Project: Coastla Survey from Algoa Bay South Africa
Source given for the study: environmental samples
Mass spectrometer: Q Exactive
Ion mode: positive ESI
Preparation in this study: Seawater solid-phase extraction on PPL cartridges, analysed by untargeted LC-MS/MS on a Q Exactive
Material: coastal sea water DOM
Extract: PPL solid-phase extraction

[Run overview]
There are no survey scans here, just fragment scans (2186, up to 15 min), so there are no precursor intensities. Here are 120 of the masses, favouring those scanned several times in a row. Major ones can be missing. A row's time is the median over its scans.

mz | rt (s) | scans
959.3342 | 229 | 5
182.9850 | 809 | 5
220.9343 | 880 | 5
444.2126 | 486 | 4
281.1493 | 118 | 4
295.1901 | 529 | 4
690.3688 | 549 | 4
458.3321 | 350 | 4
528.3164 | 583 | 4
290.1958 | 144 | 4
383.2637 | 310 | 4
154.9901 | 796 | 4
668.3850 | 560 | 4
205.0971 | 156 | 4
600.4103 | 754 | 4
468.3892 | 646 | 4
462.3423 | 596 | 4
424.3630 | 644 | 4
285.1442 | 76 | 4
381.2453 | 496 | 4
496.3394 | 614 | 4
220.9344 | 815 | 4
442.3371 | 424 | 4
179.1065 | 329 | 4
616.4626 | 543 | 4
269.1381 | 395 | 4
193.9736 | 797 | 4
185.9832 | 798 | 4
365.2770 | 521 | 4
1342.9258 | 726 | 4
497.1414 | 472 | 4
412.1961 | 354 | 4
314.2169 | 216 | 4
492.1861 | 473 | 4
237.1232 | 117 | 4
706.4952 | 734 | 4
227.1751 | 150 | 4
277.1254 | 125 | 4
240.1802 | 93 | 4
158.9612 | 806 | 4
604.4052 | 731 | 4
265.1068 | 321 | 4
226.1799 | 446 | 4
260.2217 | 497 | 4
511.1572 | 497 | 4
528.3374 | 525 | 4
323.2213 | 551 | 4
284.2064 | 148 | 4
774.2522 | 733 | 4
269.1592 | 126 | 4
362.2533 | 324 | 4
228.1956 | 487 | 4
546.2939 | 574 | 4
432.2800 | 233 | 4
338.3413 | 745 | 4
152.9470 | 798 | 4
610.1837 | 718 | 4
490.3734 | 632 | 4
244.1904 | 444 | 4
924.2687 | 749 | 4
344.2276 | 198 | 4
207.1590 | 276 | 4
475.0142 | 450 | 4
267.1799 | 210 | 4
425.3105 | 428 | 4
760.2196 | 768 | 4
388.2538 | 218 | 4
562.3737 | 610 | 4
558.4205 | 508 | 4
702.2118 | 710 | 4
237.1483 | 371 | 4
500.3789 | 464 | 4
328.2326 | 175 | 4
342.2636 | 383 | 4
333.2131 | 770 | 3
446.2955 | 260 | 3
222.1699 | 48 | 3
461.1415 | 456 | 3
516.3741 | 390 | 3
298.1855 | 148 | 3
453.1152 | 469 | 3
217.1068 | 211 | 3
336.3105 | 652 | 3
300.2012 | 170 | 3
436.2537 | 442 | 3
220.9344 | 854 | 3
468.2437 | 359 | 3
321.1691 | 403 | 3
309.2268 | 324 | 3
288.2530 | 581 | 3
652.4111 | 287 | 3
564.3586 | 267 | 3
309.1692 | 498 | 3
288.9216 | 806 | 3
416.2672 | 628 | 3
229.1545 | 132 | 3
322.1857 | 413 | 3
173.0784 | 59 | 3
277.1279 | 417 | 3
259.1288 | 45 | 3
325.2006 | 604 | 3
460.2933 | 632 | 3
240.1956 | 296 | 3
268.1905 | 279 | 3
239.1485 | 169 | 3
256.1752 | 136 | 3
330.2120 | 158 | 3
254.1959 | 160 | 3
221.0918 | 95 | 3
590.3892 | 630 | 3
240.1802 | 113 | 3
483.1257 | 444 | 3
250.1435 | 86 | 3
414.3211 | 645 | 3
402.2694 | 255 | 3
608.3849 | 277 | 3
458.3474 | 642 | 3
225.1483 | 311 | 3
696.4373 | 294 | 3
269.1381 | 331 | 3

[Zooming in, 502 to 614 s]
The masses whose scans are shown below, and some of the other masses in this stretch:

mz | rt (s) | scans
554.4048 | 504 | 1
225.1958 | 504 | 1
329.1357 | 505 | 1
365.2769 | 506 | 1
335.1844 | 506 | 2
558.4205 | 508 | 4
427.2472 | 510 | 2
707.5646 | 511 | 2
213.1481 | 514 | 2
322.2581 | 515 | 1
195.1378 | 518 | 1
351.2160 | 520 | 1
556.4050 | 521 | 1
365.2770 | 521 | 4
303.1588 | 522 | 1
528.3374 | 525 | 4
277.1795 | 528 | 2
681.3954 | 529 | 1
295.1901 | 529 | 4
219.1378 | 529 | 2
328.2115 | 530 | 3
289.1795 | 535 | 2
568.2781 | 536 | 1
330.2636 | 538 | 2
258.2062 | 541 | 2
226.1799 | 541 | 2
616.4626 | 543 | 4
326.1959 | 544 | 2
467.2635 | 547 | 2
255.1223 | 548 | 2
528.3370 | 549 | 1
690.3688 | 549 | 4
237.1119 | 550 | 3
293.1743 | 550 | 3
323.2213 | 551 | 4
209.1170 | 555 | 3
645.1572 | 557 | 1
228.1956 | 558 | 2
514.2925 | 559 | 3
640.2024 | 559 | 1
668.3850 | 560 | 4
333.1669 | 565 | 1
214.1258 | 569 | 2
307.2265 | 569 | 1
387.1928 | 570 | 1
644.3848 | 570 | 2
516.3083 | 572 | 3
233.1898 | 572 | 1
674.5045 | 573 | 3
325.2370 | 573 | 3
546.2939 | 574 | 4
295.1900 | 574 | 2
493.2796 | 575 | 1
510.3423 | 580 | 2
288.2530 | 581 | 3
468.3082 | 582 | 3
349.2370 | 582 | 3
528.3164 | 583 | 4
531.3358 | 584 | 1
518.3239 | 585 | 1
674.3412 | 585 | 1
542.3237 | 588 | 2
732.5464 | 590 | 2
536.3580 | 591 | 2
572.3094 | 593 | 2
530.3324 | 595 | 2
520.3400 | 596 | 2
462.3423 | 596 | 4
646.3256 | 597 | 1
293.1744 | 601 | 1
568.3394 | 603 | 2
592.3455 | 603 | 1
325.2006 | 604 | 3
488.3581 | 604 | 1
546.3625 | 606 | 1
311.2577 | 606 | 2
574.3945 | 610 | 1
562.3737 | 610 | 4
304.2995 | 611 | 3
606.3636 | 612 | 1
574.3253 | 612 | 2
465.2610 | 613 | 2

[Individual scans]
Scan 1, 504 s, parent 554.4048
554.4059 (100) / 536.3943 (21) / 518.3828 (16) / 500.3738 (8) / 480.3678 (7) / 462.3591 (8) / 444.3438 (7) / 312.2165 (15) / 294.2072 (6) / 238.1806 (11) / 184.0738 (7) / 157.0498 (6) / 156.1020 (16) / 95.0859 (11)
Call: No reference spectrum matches. Formula: undetermined. Mass differences fit 3 H2O to 500.3738. By mass alone: 157.0498 C7H9O4+, 156.1020 C8H14NO2+, 95.0859 C7H11+.

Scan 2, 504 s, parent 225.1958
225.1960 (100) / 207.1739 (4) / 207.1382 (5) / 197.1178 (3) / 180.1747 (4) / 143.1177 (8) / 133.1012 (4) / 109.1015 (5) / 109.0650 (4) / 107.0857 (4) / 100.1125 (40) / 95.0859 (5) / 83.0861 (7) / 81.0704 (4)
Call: Tentatively Dicyclohexylurea, O=C(NC1CCCCC1)NC1CCCCC1 (C13H24N2O, [M+H]+).
Possible structures for C13H24N2O [M+H]+ (probability):
  Dicyclohexylurea, O=C(NC1CCCCC1)NC1CCCCC1, p=0.69
  none of these, p=0.31
Assigned peaks:
  81.0704: C6H9+
  83.0861: C6H11+
  95.0859: C7H11+
  100.1125: C6H14N+
  107.0857: C8H11+
  109.0650: C7H9O+
  109.1015: C8H13+
  133.1012: C10H13+
  143.1177: C7H15N2O+ loss of C6H10
  180.1747: C12H22N+ loss of CH3NO
  225.1960: C13H25N2O+ precursor

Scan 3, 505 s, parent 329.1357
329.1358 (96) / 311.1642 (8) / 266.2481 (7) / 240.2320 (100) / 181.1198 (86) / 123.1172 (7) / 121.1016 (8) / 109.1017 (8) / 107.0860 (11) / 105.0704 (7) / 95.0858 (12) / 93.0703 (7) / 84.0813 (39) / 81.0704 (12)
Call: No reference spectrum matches. Formula: undetermined. By mass alone: 123.1172 C9H15+, 121.1016 C9H13+, 109.1017 C8H13+, 107.0860 C8H11+, 105.0704 C8H9+, 95.0858 C7H11+, 93.0703 C7H9+, 84.0813 C5H10N+, 81.0704 C6H9+. Often a marker: 84.0813 (lysine or pipecolate immonium); isomers are possible.

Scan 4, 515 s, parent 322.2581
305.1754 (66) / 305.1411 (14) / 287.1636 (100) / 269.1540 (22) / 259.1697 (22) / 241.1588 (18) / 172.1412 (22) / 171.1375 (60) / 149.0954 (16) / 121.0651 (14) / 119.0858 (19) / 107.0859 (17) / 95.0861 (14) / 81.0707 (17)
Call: Likely formula C16H32O5 ([M+NH4]+, ion C16H36NO5+).

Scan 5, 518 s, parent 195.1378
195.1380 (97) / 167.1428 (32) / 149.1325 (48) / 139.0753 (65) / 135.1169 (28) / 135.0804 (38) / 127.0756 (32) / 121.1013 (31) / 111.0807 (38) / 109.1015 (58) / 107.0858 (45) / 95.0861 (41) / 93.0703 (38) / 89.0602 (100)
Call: Likely formula C12H18O2 ([M+H]+, ion C12H19O2+).
Assigned peaks:
  93.0703: C7H9+
  95.0861: C7H11+
  107.0858: C8H11+ loss of C4H8O2
  109.1015: C8H13+ loss of C4H6O2
  111.0807: C7H11O+ loss of C5H8O
  121.1013: C9H13+ loss of C3H6O2
  127.0756: C7H11O2+ loss of C5H8
  135.0804: C9H11O+ loss of C3H8O
  135.1169: C10H15+ loss of C2H4O2
  139.0753: C8H11O2+ loss of C4H8
  149.1325: C11H17+ loss of CH2O2
  167.1428: C11H19O+ loss of CO
  195.1380: C12H19O2+ precursor

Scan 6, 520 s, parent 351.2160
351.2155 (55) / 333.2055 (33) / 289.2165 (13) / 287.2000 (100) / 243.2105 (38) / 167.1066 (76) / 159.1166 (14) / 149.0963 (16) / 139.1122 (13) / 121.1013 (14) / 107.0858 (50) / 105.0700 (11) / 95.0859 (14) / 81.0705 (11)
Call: Likely formula C20H30O5 ([M+H]+, ion C20H31O5+).
Assigned peaks:
  81.0705: C6H9+
  95.0859: C7H11+
  105.0700: C8H9+
  107.0858: C8H11+
  121.1013: C9H13+
  139.1122: C9H15O+
  149.0963: C10H13O+
  159.1166: C12H15+
  167.1066: C10H15O2+
  243.2105: C18H27+
  289.2165: C19H29O2+ loss of CH2O3
  351.2155: C20H31O5+ precursor

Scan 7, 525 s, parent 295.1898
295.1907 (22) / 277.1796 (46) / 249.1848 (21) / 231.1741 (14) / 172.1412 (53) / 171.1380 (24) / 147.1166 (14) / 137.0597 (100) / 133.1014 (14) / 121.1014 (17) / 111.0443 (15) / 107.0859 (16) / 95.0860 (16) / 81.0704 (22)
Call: Likely formula C17H26O4 ([M+H]+, ion C17H27O4+).
Assigned peaks:
  81.0704: C6H9+
  95.0860: C7H11+
  107.0859: C8H11+
  111.0443: C6H7O2+
  121.1014: C9H13+
  133.1014: C10H13+
  137.0597: C8H9O2+
  147.1166: C11H15+
  171.1380: C10H19O2+
  231.1741: C16H23O+ loss of CH2O2 + H2O
  249.1848: C16H25O2+ loss of CH2O2
  277.1796: C17H25O3+ loss of H2O
  295.1907: C17H27O4+ precursor

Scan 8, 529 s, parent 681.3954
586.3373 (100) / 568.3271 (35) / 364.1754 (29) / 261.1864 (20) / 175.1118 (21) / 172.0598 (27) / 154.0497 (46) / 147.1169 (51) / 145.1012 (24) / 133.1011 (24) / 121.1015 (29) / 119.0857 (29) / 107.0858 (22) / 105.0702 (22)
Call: Likely formula C35H53NO11 ([M+NH4]+, ion C35H57N2O11+).
Assigned peaks:
  105.0702: C8H9+
  107.0858: C8H11+
  119.0857: C9H11+
  121.1015: C9H13+
  133.1011: C10H13+
  145.1012: C11H13+
  147.1169: C11H15+
  154.0497: C7H8NO3+
  175.1118: C12H15O+
  261.1864: C17H25O2+
  364.1754: C19H26NO6+
  568.3271: C33H46NO7+
  586.3373: C33H48NO8+

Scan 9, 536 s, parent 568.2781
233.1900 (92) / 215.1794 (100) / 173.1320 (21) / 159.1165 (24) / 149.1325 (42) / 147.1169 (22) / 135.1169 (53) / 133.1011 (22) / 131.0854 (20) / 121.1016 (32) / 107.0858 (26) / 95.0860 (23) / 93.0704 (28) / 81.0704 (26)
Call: A weak lead: SQMG 16:3, C25H42O11S, [M+NH4]+.
Assigned peaks:
  81.0704: C6H9+
  93.0704: C7H9+
  95.0860: C7H11+
  107.0858: C8H11+
  121.1016: C9H13+
  131.0854: C10H11+
  133.1011: C10H13+
  135.1169: C10H15+
  147.1169: C11H15+
  149.1325: C11H17+
  159.1165: C12H15+
  173.1320: C13H17+
  215.1794: C16H23+
  233.1900: C16H25O+

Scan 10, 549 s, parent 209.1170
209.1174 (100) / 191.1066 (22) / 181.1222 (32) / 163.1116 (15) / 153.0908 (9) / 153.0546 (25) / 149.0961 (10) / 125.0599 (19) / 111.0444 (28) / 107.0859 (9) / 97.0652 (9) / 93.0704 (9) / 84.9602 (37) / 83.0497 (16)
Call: Ion formula C12H17O3+; adduct and structure open.
Assigned peaks:
  83.0497: C5H7O+
  93.0704: C7H9+
  97.0652: C6H9O+
  107.0859: C8H11+
  111.0444: C6H7O2+ loss of C6H10O
  125.0599: C7H9O2+ loss of C5H8O
  149.0961: C10H13O+ loss of C2H4O2
  153.0546: C8H9O3+ loss of C4H8
  153.0908: C9H13O2+ loss of C3H4O
  163.1116: C11H15O+ loss of CH2O2
  181.1222: C11H17O2+ loss of CO
  191.1066: C12H15O2+ loss of H2O
  209.1174: C12H17O3+ precursor

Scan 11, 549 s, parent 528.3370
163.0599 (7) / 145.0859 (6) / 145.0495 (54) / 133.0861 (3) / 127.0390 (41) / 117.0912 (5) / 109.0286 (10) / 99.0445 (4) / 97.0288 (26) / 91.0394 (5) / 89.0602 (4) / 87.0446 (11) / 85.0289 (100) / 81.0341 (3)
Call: Likely formula C24H46O11 ([M+NH4]+, ion C24H50NO11+).
Possible structures for C24H46O11 [M+NH4]+ (probability):
  CCCCCCCCCCCCOC1OC(COC2OC(CO)C(O)C(O)C2O)C(O)C(O)C1O, p=0.06
  CCCCCCCCCCCCOC1OC(CO)C(OC2OC(CO)C(O)C(O)C2O)C(O)C1O, p=0.04
  none of these, p=0.90
Assigned peaks:
  85.0289: C4H5O2+
  87.0446: C4H7O2+
  91.0394: C3H7O3+
  97.0288: C5H5O2+
  99.0445: C5H7O2+
  109.0286: C6H5O2+
  117.0912: C6H13O2+
  127.0390: C6H7O3+
  145.0495: C6H9O4+
  145.0859: C7H13O3+
  163.0599: C6H11O5+

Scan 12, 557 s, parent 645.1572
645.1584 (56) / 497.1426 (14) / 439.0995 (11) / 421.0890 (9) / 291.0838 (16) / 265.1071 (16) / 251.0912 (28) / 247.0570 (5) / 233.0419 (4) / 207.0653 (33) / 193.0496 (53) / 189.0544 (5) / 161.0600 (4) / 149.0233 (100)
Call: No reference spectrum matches. Formula candidates: C32H30NaO13+, score 0.42. By mass alone: 149.0233 C8H5O3+. Often a marker: 149.0233 (phthalate); isomers are possible.

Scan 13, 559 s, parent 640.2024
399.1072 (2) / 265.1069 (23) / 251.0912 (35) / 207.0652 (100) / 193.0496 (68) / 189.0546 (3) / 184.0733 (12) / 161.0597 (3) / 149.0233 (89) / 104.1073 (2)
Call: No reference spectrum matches. Formula candidates: C32H34NO13+, score 0.54. If C32H34NO13+: peaks explained: 265.1069 C14H17O5+, 251.0912 C13H15O5+, 207.0652 C11H11O4+, 193.0496 C10H9O4+, 149.0233 C8H5O3+.

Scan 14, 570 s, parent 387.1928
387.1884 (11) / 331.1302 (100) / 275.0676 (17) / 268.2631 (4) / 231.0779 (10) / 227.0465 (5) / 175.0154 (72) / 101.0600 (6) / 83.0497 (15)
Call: Tentative composition C21H27N2O5+.
Assigned peaks:
  83.0497: C5H7O+
  101.0600: C5H9O2+
  227.0465: C12H7N2O3+
  231.0779: C12H11N2O3+
  275.0676: C13H11N2O5+
  331.1302: C17H19N2O5+ loss of C4H8
  387.1884: C21H27N2O5+ precursor

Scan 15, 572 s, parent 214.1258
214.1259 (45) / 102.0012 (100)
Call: Likely Octhilinone, CCCCCCCCn1sccc1=O (C11H19NOS, [M+H]+). This scan alone may not settle the call.
Possible structures for C11H19NOS [M+H]+ (probability):
  Octhilinone, CCCCCCCCn1sccc1=O, p=0.88
  none of these, p=0.12
Assigned peaks:
  102.0012: C3H4NOS+
  214.1259: C11H20NOS+ precursor

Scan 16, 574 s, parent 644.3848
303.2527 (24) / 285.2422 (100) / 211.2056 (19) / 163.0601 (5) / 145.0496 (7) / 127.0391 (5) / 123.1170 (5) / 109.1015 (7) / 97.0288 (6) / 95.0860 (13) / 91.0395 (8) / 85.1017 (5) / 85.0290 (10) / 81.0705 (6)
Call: Tentative composition C29H58NO14+.
Assigned peaks:
  81.0705: C6H9+
  85.0290: C4H5O2+
  85.1017: C6H13+
  91.0395: C3H7O3+
  95.0860: C7H11+
  97.0288: C5H5O2+
  109.1015: C8H13+
  123.1170: C9H15+
  127.0391: C6H7O3+
  145.0496: C6H9O4+
  163.0601: C6H11O5+
  211.2056: C14H27O+
  285.2422: C17H33O3+
  303.2527: C17H35O4+

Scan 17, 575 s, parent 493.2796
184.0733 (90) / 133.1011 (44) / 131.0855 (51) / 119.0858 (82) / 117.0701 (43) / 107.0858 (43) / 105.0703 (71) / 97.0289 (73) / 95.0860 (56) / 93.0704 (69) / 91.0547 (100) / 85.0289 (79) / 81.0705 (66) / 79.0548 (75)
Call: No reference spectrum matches. Formula: undetermined. By mass alone: 133.1011 C10H13+, 131.0855 C10H11+, 119.0858 C9H11+, 117.0701 C9H9+, 107.0858 C8H11+, 105.0703 C8H9+, 97.0289 C5H5O2+, 95.0860 C7H11+, 93.0704 C7H9+, 91.0547 C7H7+, 85.0289 C4H5O2+, 81.0705 C6H9+, 79.0548 C6H7+. Often a marker: 91.0547 (benzyl or tropylium); isomers are possible.

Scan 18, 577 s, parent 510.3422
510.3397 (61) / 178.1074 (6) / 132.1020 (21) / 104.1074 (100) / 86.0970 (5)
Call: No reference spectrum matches. Formula candidates: C28H48NO7+, score 0.89. If C28H48NO7+: assigned ions: 178.1074 C7H16NO4+, 132.1020 C6H14NO2+, 104.1074 C5H14NO+, 86.0970 C5H12N+.

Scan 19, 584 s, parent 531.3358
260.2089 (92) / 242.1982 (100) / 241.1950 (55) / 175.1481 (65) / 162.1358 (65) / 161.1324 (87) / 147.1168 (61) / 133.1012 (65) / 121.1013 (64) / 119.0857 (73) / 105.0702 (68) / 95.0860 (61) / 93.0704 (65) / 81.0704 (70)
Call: Tentative composition C27H48NO9+. What was isolated is the M+1 isotope of that ion.

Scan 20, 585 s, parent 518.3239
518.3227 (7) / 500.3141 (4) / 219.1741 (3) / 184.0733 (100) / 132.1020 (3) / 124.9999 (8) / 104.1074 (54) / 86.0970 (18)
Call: [M+H]+ of LPC 18:3, C26H48NO7P (rule-based lipid annotation).
Assigned peaks:
  86.0970: C5H12N+
  104.1074: C5H14NO+
  124.9999: C2H6O4P+
  184.0733: C5H15NO4P+
  500.3141: C26H47NO6P+ loss of H2O
  518.3227: C26H49NO7P+ precursor

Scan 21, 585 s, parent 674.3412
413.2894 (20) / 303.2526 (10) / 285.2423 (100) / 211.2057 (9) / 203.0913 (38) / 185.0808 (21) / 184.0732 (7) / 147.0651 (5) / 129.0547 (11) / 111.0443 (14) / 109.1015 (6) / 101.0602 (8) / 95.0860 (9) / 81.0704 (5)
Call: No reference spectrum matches. Formula: undetermined. By mass alone: 129.0547 C6H9O3+, 111.0443 C6H7O2+, 109.1015 C8H13+, 101.0602 C5H9O2+, 95.0860 C7H11+.

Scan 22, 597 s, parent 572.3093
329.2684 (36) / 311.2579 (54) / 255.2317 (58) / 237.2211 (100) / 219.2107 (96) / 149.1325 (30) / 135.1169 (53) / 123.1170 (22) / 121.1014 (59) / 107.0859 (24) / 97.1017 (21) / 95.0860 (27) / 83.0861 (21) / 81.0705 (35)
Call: Probably SQMG 16:1, C25H46O11S, as [M+NH4]+.
Assigned peaks:
  81.0705: C6H9+
  83.0861: C6H11+
  95.0860: C7H11+
  97.1017: C7H13+
  107.0859: C8H11+
  121.1014: C9H13+
  123.1170: C9H15+
  135.1169: C10H15+
  149.1325: C11H17+
  219.2107: C16H27+
  237.2211: C16H29O+
  255.2317: C16H31O2+
  311.2579: C19H35O3+
  329.2684: C19H37O4+

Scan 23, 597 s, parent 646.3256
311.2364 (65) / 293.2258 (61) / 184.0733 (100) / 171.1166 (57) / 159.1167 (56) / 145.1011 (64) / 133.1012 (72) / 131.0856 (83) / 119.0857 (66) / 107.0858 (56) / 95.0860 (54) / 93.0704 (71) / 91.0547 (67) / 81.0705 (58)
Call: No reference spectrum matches. Formula: undetermined. By mass alone: 159.1167 C12H15+, 145.1011 C11H13+, 133.1012 C10H13+, 131.0856 C10H11+, 119.0857 C9H11+, 107.0858 C8H11+, 95.0860 C7H11+, 93.0704 C7H9+, 91.0547 C7H7+, 81.0705 C6H9+. Often a marker: 91.0547 (benzyl or tropylium); isomers are possible.

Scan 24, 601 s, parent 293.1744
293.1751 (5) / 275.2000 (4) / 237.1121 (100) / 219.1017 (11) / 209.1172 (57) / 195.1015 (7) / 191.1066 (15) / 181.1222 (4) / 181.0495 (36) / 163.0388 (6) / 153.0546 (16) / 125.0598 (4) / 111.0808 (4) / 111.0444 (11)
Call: Likely formula C17H24O4 ([M+H]+, ion C17H25O4+).
Assigned peaks:
  111.0444: C6H7O2+
  125.0598: C7H9O2+
  153.0546: C8H9O3+
  163.0388: C9H7O3+
  181.0495: C9H9O4+
  191.1066: C12H15O2+
  195.1015: C11H15O3+ loss of C6H10O
  209.1172: C12H17O3+ loss of C5H8O
  219.1017: C13H15O3+ loss of C4H10O
  237.1121: C13H17O4+ loss of C4H8
  293.1751: C17H25O4+ precursor

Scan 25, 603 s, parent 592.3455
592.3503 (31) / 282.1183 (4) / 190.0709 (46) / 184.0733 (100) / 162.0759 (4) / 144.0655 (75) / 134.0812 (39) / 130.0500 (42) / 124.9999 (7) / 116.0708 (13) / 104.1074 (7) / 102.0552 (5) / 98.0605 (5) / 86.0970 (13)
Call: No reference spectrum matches. Formula candidates: C25H55NO12P+, score 0.54; C30H51NNaO9+, score 0.17. The first would be C25H54NO12P as [M+H]+. If C25H55NO12P+: fragments: 282.1183 C10H20NO8+, 190.0709 C7H12NO5+, 184.0733 C5H15NO4P+, 162.0759 C6H12NO4+, 144.0655 C6H10NO3+, 134.0812 C5H12NO3+, 130.0500 C5H8NO3+, 124.9999 C2H6O4P+, 116.0708 C5H10NO2+, 104.1074 C5H14NO+, 102.0552 C4H8NO2+, 98.0605 C5H8NO+, 86.0970 C5H12N+.

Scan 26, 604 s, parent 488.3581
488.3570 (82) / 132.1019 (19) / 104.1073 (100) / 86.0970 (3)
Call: [M+H]+ of C26H49NO7; probably CCCCCCC=CCCCCCCCC(=O)OCC(O)COC(OCC[N+](C)(C)C)C(=O)[O-] or a near isomer.
Assigned peaks:
  104.1073: C5H14NO+
  132.1019: C6H14NO2+
  488.3570: C26H50NO7+ precursor

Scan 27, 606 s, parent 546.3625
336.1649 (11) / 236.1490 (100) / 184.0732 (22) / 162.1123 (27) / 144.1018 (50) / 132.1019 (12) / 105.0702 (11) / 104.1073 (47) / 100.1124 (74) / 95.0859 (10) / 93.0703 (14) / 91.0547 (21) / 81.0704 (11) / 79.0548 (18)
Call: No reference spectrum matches. Formula candidates: C28H52NO9+, score 0.67. If C28H52NO9+: peaks explained: 236.1490 C10H22NO5+, 162.1123 C7H16NO3+, 105.0702 C8H9+, 95.0859 C7H11+, 93.0703 C7H9+, 91.0547 C7H7+, 81.0704 C6H9+, 79.0548 C6H7+.

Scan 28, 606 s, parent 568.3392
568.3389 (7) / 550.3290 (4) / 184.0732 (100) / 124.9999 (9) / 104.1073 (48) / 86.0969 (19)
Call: Level 3: LPC 22:6 | C30H50NO7P | [M+H]+. Double-bond position and branching are not determined.
Assigned peaks:
  86.0969: C5H12N+
  104.1073: C5H14NO+
  124.9999: C2H6O4P+
  184.0732: C5H15NO4P+
  568.3389: C30H51NO7P+ precursor

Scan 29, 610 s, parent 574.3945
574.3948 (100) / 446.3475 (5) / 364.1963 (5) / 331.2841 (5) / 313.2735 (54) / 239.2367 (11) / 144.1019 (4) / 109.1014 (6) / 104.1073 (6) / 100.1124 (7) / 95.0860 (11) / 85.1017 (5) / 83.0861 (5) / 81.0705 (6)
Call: Formula only (level 4): C30H55NO9, [M+H]+.
Assigned peaks:
  81.0705: C6H9+
  83.0861: C6H11+
  85.1017: C6H13+
  95.0860: C7H11+
  100.1124: C6H14N+
  104.1073: C5H14NO+
  109.1014: C8H13+
  144.1019: C7H14NO2+
  239.2367: C16H31O+
  313.2735: C19H37O3+
  331.2841: C19H39O4+
  364.1963: C16H30NO8+
  446.3475: C24H48NO6+
  574.3948: C30H56NO9+ precursor

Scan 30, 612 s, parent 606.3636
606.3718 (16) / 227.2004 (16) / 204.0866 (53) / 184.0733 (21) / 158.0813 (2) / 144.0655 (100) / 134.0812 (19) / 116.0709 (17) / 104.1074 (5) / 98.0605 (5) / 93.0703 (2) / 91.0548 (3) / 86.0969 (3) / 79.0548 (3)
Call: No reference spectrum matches. Formula candidates: C33H52NO9+, score 0.77. If C33H52NO9+: assigned product ions: 227.2004 C14H27O2+, 204.0866 C8H14NO5+.

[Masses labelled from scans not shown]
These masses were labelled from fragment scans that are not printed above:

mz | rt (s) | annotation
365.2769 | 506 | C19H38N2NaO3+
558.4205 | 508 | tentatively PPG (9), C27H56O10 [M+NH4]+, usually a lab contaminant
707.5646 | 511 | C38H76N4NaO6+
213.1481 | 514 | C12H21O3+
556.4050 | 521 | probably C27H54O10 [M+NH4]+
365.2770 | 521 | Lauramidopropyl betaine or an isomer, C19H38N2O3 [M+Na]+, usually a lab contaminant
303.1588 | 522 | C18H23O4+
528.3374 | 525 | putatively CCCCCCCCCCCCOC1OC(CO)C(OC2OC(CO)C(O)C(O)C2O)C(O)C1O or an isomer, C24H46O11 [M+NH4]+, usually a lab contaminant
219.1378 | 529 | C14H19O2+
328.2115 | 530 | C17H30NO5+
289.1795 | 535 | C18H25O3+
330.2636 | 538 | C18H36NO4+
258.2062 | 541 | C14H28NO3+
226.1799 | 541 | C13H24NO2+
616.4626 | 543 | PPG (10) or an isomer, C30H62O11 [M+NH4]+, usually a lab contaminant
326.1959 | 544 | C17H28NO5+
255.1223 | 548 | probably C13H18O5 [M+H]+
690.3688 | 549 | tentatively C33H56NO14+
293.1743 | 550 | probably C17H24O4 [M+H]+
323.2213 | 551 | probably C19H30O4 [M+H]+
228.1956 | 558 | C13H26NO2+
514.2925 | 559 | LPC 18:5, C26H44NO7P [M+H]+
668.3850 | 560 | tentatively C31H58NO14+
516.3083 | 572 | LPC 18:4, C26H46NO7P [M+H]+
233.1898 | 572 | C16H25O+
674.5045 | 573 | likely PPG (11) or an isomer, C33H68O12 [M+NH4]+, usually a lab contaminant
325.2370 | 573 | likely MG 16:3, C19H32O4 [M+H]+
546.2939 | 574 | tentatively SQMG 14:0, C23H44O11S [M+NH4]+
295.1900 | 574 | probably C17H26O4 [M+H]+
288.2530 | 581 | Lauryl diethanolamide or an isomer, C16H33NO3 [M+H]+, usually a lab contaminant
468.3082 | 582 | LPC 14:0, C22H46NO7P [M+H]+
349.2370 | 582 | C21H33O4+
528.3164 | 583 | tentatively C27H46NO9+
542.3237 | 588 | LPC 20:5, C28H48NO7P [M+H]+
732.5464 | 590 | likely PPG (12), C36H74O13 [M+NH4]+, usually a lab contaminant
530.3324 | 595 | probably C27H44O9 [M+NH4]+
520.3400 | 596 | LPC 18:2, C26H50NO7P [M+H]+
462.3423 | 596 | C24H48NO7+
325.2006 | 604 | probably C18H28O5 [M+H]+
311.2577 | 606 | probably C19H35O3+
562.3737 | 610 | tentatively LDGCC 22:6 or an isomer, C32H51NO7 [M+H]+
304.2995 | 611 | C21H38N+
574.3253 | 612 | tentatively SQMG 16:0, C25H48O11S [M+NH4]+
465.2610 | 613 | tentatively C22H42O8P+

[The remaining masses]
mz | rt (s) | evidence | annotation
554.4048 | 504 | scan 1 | no label
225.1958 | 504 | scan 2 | tentatively Dicyclohexylurea, C13H24N2O [M+H]+, usually a lab contaminant
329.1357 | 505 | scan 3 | no label
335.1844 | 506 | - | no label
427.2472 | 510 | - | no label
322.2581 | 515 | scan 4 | probably C16H32O5 [M+NH4]+
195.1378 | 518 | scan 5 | probably C12H18O2 [M+H]+
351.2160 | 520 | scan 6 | probably C20H30O5 [M+H]+
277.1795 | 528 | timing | probably [M+H-H2O]+ of the molecule that gives 295.1901 (C17H26O4)
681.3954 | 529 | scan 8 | probably C35H53NO11 [M+NH4]+
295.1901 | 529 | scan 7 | probably C17H26O4 [M+H]+
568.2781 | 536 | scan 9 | tentatively SQMG 16:3, C25H42O11S [M+NH4]+
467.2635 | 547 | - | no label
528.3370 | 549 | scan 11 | probably C24H46O11 [M+NH4]+
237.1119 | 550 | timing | probably [M+H-H2O]+ of the molecule that gives 255.1223 (C13H18O5)
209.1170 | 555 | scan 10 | C12H17O3+
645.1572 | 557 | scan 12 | no label
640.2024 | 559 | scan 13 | no label
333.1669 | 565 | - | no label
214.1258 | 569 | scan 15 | likely Octhilinone, C11H19NOS [M+H]+, usually a lab contaminant
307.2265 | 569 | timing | probably [M+H-H2O]+ of the molecule that gives 325.2370 (likely MG 16:3)
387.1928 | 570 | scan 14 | tentatively C21H27N2O5+
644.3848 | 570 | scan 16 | tentatively C29H58NO14+
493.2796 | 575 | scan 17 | no label
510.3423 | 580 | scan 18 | no label
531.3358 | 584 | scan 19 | perhaps an isotope peak of C27H48NO9+
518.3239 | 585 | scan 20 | LPC 18:3, C26H48NO7P [M+H]+
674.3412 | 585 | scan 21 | no label
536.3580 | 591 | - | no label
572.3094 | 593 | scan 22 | likely SQMG 16:1, C25H46O11S [M+NH4]+
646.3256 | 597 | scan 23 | no label
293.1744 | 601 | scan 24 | probably C17H24O4 [M+H]+
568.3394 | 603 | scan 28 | LPC 22:6, C30H50NO7P [M+H]+
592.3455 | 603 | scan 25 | no label
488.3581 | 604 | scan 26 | likely CCCCCCC=CCCCCCCCC(=O)OCC(O)COC(OCC[N+](C)(C)C)C(=O)[O-] or an isomer, C26H49NO7 [M+H]+
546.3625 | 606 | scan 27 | no label
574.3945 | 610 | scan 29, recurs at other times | probably C30H55NO9 [M+H]+ (perhaps background, or a peak's tail)
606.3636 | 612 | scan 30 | no label

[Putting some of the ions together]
- At 529 s, 2 masses probably come from one molecule, C17H26O4: 295.1901 [M+H]+ and 277.1795 [M+H-H2O]+.
- At 548 s, 2 masses probably come from one molecule, C13H18O5: 255.1223 [M+H]+ and 237.1119 [M+H-H2O]+.
- At 573 s, 2 masses probably come from one molecule, likely MG 16:3 (C19H32O4): 325.2370 [M+H]+ and 307.2265 [M+H-H2O]+.